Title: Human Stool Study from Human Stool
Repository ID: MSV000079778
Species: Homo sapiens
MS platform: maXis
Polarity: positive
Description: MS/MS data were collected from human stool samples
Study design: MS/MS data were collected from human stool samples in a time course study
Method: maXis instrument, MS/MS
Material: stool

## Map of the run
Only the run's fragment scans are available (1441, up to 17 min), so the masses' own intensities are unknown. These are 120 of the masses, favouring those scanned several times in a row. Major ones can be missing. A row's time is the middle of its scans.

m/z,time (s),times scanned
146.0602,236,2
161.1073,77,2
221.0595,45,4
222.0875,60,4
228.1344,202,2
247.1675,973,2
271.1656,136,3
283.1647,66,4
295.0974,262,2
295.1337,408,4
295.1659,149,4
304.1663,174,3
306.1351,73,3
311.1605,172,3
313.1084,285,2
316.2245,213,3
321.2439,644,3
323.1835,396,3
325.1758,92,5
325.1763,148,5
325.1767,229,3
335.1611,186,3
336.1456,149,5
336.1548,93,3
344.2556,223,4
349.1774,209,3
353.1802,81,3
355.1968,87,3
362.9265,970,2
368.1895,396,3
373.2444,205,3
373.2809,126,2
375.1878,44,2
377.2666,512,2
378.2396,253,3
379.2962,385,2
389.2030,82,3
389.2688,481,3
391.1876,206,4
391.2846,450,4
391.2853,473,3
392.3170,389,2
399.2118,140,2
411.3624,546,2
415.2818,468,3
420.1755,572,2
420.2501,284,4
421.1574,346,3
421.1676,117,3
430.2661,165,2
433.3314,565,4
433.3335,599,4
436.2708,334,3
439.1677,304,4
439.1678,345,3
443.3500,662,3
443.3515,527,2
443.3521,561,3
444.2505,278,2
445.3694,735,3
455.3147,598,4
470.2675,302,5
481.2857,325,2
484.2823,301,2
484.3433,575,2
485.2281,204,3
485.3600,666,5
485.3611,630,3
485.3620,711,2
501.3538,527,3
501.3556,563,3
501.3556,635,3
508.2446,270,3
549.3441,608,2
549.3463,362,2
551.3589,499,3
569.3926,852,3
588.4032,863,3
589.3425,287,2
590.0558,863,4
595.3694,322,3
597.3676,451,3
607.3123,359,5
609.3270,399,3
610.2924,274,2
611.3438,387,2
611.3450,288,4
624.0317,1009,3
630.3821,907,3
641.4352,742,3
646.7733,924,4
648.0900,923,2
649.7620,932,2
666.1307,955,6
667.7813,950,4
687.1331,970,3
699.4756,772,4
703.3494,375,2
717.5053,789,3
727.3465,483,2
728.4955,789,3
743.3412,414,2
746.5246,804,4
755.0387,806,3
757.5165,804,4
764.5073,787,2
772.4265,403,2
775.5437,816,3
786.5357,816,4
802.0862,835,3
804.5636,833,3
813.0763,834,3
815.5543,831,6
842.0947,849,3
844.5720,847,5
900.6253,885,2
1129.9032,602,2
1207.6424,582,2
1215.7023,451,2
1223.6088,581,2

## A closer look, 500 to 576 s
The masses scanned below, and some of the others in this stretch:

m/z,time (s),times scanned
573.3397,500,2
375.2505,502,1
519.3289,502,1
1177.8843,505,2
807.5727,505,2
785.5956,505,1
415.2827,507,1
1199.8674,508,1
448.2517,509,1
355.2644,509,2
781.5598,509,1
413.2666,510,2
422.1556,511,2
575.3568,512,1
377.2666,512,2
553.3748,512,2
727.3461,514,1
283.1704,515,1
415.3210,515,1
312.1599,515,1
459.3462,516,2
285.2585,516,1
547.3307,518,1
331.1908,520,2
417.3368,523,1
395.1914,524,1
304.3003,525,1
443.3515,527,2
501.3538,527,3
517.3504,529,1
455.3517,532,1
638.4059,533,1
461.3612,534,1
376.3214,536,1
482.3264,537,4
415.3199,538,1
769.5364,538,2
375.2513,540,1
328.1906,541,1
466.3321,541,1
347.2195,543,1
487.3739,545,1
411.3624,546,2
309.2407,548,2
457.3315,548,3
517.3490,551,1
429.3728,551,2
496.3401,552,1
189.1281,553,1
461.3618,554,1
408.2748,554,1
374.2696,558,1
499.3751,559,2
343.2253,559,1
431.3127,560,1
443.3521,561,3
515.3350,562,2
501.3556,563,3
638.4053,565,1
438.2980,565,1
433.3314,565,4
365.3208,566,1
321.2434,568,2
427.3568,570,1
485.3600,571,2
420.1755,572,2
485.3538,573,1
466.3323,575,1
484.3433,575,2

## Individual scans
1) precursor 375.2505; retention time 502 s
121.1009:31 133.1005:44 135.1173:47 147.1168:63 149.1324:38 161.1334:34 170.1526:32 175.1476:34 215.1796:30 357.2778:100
Ion formula probably C23H35O4+.
Annotated peaks:
  121.1009 C9H13+
  133.1005 C10H13+
  135.1173 C10H15+
  147.1168 C11H15+
  149.1324 C11H17+
  161.1334 C12H17+
  175.1476 C13H19+
  215.1796 C16H23+

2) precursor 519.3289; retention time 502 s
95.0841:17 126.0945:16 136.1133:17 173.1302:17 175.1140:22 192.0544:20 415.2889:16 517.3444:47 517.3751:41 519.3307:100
Small ions: 136.1133 C9H14N+.

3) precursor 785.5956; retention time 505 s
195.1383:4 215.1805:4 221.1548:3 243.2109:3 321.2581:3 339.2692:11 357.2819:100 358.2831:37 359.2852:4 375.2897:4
Ion formula C48H81O8+; adduct and structure open.

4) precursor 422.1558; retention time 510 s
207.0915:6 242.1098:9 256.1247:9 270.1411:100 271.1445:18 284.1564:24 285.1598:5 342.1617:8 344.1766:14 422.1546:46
[M+H]+ of C20H24FN3O4S; a weak lead is CC(C)c1nc(N(C)S(C)(=O)=O)nc(-c2ccc(F)cc2)c1C=CC1OCCO1 or something close to it.
Annotated peaks:
  242.1098 C14H13FN3+
  256.1247 C15H15FN3+
  270.1411 C16H17FN3+
  284.1564 C17H19FN3+
  344.1766 C19H23FN3O2+
  422.1546 C20H25FN3O4S+ precursor

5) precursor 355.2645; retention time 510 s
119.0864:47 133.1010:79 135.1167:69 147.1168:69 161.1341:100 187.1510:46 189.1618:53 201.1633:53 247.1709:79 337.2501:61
Likely formula C24H38O4 ([M+H-2H2O]+, ion C24H35O2+). Class: Steroids and steroid derivatives.
Candidates for C24H38O4 [M+H-2H2O]+, with the chance of each:
  3alpha,12beta-Dihydroxy-5beta-chol-9(11)-en-24-oic Acid, CC(CCC(=O)O)C1CCC2C3CCC4CC(O)CCC4(C)C3=CC(O)C12C, p=0.07
  CC(CCC(=O)O)C1CCC2C3C(O)CC4CCC=CC4(C)C3CC(O)C12C, p=0.03
  other, p=0.90
Annotated peaks:
  119.0864 C9H11+
  133.1010 C10H13+
  135.1167 C10H15+
  147.1168 C11H15+
  201.1633 C15H21+
  247.1709 C16H23O2+

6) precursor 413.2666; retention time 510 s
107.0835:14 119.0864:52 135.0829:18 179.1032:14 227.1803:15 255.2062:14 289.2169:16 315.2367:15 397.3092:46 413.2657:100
Ion formula probably C24H38NaO4+.

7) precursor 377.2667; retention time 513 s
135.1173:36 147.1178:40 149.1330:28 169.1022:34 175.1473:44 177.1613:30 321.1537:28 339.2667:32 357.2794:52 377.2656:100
Ion formula probably C23H37O4+. This scan alone may not settle the call.

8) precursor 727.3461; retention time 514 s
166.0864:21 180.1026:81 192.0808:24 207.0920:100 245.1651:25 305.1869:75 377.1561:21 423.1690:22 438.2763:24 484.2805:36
Not annotated.

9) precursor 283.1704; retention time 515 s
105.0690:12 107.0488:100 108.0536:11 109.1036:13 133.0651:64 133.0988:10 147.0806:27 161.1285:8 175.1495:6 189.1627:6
Likely formula C19H22O2 ([M+H]+, ion C19H23O2+).
Annotated peaks:
  105.0690 C8H9+
  107.0488 C7H7O+
  133.0651 C9H9O+
  147.0806 C10H11O+

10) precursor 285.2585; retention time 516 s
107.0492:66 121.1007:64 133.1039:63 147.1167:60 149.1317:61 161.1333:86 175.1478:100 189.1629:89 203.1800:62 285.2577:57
[M+H-2H2O]+ of C21H36O2; probably pregnanediol, CC(O)C1CCC2C3CCC4CC(O)CCC4(C)C3CCC12C or a near isomer.
Candidates for C21H36O2 [M+H-2H2O]+, with the chance of each:
  pregnanediol, CC(O)C1CCC2C3CCC4CC(O)CCC4(C)C3CCC12C, p=0.48
  other, p=0.52
Annotated peaks:
  121.1007 C9H13+
  147.1167 C11H15+
  149.1317 C11H17+
  161.1333 C12H17+
  175.1478 C13H19+
  189.1629 C14H21+
  203.1800 C15H23+
  285.2577 C21H33+ precursor

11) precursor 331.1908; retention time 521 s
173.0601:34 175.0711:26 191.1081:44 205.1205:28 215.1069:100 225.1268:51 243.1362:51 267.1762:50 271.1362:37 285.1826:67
Ion formula C20H27O4+; adduct and structure open. This scan alone may not settle the call.

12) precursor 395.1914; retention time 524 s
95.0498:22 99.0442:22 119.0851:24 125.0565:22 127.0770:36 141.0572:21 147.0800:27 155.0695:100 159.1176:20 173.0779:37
Ion formula probably C17H31O10+. Some main peaks are unassigned, so the spectrum may be mixed.

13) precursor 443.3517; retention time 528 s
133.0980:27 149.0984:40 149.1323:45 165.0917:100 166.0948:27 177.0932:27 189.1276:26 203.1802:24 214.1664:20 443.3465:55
Small ions: 149.1323 C11H17+.

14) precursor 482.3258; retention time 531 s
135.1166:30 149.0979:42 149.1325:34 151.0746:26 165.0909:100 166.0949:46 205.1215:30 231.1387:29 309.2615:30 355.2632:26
Small ions: 149.1325 C11H17+, 135.1166 C10H15+.

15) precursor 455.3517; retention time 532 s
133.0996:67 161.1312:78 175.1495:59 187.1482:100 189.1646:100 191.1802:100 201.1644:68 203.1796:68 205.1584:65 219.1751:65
Ion formula C30H47O3+; adduct and structure open. Class: Prenol lipids.
Annotated peaks:
  187.1482 C14H19+
  189.1646 C14H21+
  191.1802 C14H23+
  201.1644 C15H21+
  203.1796 C15H23+
  205.1584 C14H21O+
  219.1751 C15H23O+

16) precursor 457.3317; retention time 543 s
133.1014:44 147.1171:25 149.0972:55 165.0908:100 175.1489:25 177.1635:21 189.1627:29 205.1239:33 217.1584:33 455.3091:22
Ion formula probably C29H45O4+.
Annotated peaks:
  133.1014 C10H13+
  147.1171 C11H15+
  149.0972 C10H13O+
  165.0908 C10H13O2+
  175.1489 C13H19+
  177.1635 C13H21+
  189.1627 C14H21+
  217.1584 C15H21O+

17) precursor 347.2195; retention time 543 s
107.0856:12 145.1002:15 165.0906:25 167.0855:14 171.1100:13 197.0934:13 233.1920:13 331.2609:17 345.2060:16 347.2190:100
Ion formula probably C21H31O4+. This scan alone may not settle the call.

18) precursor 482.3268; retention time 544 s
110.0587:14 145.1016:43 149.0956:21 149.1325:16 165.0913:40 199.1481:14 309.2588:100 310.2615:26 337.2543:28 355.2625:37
Ion formula probably C30H44NO4+. Class: Steroids and steroid derivatives.
Annotated peaks:
  145.1016 C11H13+
  149.0956 C10H13O+
  149.1325 C11H17+
  165.0913 C10H13O2+
  199.1481 C15H19+
  309.2588 C23H33+
  337.2543 C24H33O+
  355.2625 C24H35O2+

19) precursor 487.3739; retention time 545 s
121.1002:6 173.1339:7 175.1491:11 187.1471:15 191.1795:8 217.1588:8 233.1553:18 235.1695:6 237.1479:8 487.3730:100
No annotation.

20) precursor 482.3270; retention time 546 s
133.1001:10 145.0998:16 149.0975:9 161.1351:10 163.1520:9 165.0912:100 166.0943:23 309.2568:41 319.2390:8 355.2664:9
Ion formula probably C30H44NO4+. Class: Steroids and steroid derivatives. This scan alone may not settle the call.
Annotated peaks:
  133.1001 C10H13+
  165.0912 C10H13O2+
  309.2568 C23H33+

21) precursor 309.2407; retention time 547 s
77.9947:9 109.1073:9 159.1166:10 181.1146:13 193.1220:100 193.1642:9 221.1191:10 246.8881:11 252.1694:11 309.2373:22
Ion formula probably C17H34NaO3+. This ion alone may not settle the call. Some main peaks are unassigned, so the spectrum may be mixed.

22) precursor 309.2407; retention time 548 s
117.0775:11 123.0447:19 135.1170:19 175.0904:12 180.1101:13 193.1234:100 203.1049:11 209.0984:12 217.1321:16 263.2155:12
Ion formula probably C17H34NaO3+. This ion alone may not settle the call. Some main peaks are unassigned, so the spectrum may be mixed.

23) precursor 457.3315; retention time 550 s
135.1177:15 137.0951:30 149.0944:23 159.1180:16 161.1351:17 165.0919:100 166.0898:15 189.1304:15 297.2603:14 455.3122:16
Ion formula probably C29H45O4+.

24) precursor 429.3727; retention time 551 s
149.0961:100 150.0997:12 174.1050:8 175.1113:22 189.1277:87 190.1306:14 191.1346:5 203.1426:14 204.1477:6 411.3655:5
Ion formula C29H49O2+; adduct and structure open. Class: Prenol lipids.
Annotated peaks:
  149.0961 C10H13O+
  175.1113 C12H15O+
  189.1277 C13H17O+
  203.1426 C14H19O+

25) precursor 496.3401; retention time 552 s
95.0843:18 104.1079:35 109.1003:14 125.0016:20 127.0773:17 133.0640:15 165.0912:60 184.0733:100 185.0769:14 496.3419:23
LPC 16:0, C24H50NO7P, [M+H]+; lysophosphatidylcholine by its class-specific fragments.
Annotated peaks:
  104.1079 C5H14NO+
  109.1003 C8H13+
  133.0640 C9H9O+
  165.0912 C10H13O2+
  184.0733 C5H15NO4P+
  496.3419 C24H51NO7P+ precursor

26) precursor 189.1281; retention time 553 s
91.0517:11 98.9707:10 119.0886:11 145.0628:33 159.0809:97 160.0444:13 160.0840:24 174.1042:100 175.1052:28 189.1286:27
Ion formula probably C13H17O+.
Candidates for C13H16O [M+H]+, with the chance of each:
  2,2,6,7-tetramethylchromene, Cc1cc2c(cc1C)OC(C)(C)C=C2, p=0.14
  4-ethyl-8-methoxy-1,2-dihydronaphthalene, CCC1=CCCc2c(OC)cccc21, p=0.11
  other, p=0.75
Annotated peaks:
  159.0809 C11H11O+
  174.1042 C12H14O+•
  189.1286 C13H17O+ precursor

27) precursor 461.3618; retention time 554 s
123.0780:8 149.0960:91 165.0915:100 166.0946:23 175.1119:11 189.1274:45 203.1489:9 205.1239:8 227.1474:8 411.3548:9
Ion formula probably C29H49O4+.
Annotated peaks:
  149.0960 C10H13O+
  165.0915 C10H13O2+
  175.1119 C12H15O+
  189.1274 C13H17O+

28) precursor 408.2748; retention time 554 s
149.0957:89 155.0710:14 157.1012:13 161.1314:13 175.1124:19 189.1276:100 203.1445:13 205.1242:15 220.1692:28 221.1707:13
Ion formula C23H38NO5+; adduct and structure open.
Annotated peaks:
  149.0957 C10H13O+
  155.0710 C8H11O3+
  157.1012 C12H13+
  161.1314 C12H17+
  175.1124 C12H15O+
  189.1276 C13H17O+
  203.1445 C14H19O+
  220.1692 C14H22NO+

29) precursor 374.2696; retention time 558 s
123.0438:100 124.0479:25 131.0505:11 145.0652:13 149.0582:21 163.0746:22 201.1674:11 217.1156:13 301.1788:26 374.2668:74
Ion formula probably C23H36NO3+.
Annotated peaks:
  123.0438 C7H7O2+
  145.0652 C10H9O+
  163.0746 C10H11O2+
  301.1788 C19H25O3+
  374.2668 C23H36NO3+ precursor

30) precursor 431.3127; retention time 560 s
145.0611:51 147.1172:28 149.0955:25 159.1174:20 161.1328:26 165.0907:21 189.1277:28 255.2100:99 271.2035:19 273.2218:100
Likely formula C22H42N2O6 ([M+H]+, ion C22H43N2O6+). Class: Carboxylic acids and derivatives. This scan alone may not settle the call.
Candidates for C22H42N2O6 [M+H]+, with the chance of each:
  N-3-hydroxy-13-methyl-hexadecanoyl glycyl-serine, CC(C)CCCCCCCCCCCC(O)CC(=O)NCC(=O)NC(CO)C(=O)O, p=0.24
  CCCCCCCCCCCCCCC(O)CC(=O)NCC(=O)NC(CO)C(=O)O (in silico), p=0.04
  other, p=0.72
Annotated peaks:
  145.0611 C5H9N2O3+
  147.1172 C11H15+
  149.0955 C10H13O+
  159.1174 C12H15+
  161.1328 C12H17+
  165.0907 C10H13O2+
  189.1277 C13H17O+
  255.2100 C19H27+
  271.2035 C14H27N2O3+
  273.2218 C19H29O+

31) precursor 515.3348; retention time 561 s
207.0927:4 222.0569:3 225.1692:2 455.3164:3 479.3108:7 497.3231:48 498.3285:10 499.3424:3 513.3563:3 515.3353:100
Ion formula probably C29H48NaO6+.
Annotated peaks:
  497.3231 C29H46NaO5+
  515.3353 C29H48NaO6+ precursor

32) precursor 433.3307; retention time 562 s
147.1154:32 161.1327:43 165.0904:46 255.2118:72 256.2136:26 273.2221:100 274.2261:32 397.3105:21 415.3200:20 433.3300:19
Likely formula C27H44O4 ([M+H]+, ion C27H45O4+).
Annotated peaks:
  161.1327 C12H17+
  165.0904 C10H13O2+
  255.2118 C19H27+
  273.2221 C19H29O+
  397.3105 C27H41O2+
  415.3200 C27H43O3+
  433.3300 C27H45O4+ precursor

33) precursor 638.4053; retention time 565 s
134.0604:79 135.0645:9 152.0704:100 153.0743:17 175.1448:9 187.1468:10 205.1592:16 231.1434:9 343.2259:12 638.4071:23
Ion formula probably C38H56NO7+.
Annotated peaks:
  134.0604 C8H8NO+
  152.0704 C8H10NO2+
  205.1592 C14H21O+
  343.2259 C22H31O3+
  638.4071 C38H56NO7+ precursor

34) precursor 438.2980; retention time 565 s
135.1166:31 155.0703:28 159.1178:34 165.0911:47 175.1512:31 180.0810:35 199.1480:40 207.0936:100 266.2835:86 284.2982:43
Ion formula C21H45NO6P+; adduct and structure open. This scan alone may not settle the call.

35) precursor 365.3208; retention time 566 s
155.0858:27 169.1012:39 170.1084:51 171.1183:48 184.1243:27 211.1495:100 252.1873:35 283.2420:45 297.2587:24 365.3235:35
Ion formula probably C27H41+.
Candidates, with the chance of each:
  Cc1cc2c(c3c1C(C(C)CCCC(C)C)CC3)CCC1CC(O)CCC21C as [M+H-H2O]+, p=0.09
  Cc1c2c(cc3c1CCC1(C)C3CCC1C(C)CCCC(C)C)C=CCC2 as [M+H]+, p=0.05
  other, p=0.86
Annotated peaks:
  155.0858 C12H11+
  169.1012 C13H13+
  170.1084 C13H14+•
  184.1243 C14H16+•
  211.1495 C16H19+
  252.1873 C19H24+•
  283.2420 C21H31+
  297.2587 C22H33+
  365.3235 C27H41+ precursor

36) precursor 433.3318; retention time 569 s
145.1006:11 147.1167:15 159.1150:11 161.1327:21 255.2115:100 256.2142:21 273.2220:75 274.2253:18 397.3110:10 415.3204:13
[M+H]+ of C27H44O4; a weak lead is Barbourgenin, CC1C2C(CC3C4CCC5CC(O)CCC5(C)C4CCC32C)OC12CCC(CO)CO2 or something close to it.
Annotated peaks:
  145.1006 C11H13+
  147.1167 C11H15+
  161.1327 C12H17+
  255.2115 C19H27+
  273.2220 C19H29O+
  397.3110 C27H41O2+
  415.3204 C27H43O3+

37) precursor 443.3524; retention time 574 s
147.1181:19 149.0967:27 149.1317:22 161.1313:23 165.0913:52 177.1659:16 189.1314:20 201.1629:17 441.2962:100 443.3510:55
Ion formula probably C29H47O3+.

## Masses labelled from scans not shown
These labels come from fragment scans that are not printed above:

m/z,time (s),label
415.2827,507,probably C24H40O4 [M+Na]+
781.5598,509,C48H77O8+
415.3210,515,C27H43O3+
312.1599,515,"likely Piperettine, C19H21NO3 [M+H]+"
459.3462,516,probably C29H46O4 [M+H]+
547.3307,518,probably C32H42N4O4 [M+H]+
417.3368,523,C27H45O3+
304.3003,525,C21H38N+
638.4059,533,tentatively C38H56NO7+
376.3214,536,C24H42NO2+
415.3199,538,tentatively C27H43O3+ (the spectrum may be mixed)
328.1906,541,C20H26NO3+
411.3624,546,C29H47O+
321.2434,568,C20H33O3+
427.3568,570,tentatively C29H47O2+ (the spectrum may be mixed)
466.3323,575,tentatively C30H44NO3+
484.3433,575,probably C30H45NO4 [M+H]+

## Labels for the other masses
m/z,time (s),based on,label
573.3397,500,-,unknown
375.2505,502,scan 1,tentatively C23H35O4+
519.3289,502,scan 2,unknown
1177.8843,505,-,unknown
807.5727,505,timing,probably [2M+Na]+ of the molecule that gives 415.2827 (C24H40O4)
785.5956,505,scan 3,probably C48H81O8+
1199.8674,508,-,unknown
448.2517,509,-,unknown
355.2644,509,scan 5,probably C24H38O4 [M+H-2H2O]+
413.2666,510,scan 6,tentatively C24H38NaO4+
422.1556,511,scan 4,"tentatively CC(C)c1nc(N(C)S(C)(=O)=O)nc(-c2ccc(F)cc2)c1C=CC1OCCO1 or an isomer, C20H24FN3O4S [M+H]+"
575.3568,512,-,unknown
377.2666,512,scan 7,tentatively C23H37O4+
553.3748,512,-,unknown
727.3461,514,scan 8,unknown
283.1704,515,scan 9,probably C19H22O2 [M+H]+
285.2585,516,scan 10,"likely pregnanediol or an isomer, C21H36O2 [M+H-2H2O]+"
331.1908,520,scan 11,probably C20H27O4+
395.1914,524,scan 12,tentatively C17H31O10+ (the spectrum may be mixed)
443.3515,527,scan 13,unknown
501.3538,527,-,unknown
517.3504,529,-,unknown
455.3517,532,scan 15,C30H47O3+
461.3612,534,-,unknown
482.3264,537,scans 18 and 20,tentatively C30H44NO4+
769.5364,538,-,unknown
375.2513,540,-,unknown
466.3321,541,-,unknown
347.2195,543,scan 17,tentatively C21H31O4+
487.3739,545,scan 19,unknown
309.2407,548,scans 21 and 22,tentatively C17H34NaO3+ (the spectrum may be mixed)
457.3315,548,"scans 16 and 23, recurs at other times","tentatively C29H45O4+ (perhaps background, or a peak's tail)"
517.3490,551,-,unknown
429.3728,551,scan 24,C29H49O2+
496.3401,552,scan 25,"LPC 16:0, C24H50NO7P [M+H]+"
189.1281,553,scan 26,tentatively C13H17O+
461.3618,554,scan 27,tentatively C29H49O4+
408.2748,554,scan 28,C23H38NO5+
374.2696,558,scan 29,tentatively C23H36NO3+
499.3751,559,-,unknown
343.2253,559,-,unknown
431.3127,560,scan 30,probably C22H42N2O6 [M+H]+
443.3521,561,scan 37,tentatively C29H47O3+
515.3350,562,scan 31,tentatively C29H48NaO6+
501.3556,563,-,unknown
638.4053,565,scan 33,tentatively C38H56NO7+
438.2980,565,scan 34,probably C21H45NO6P+
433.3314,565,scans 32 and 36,"tentatively Barbourgenin or an isomer, C27H44O4 [M+H]+"
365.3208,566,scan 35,tentatively C27H41+
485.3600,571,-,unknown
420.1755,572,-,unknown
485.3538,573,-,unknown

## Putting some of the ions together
- At 507 s, 2 masses probably come from one molecule, C24H40O4: 415.2827 [M+Na]+ and 807.5727 [2M+Na]+.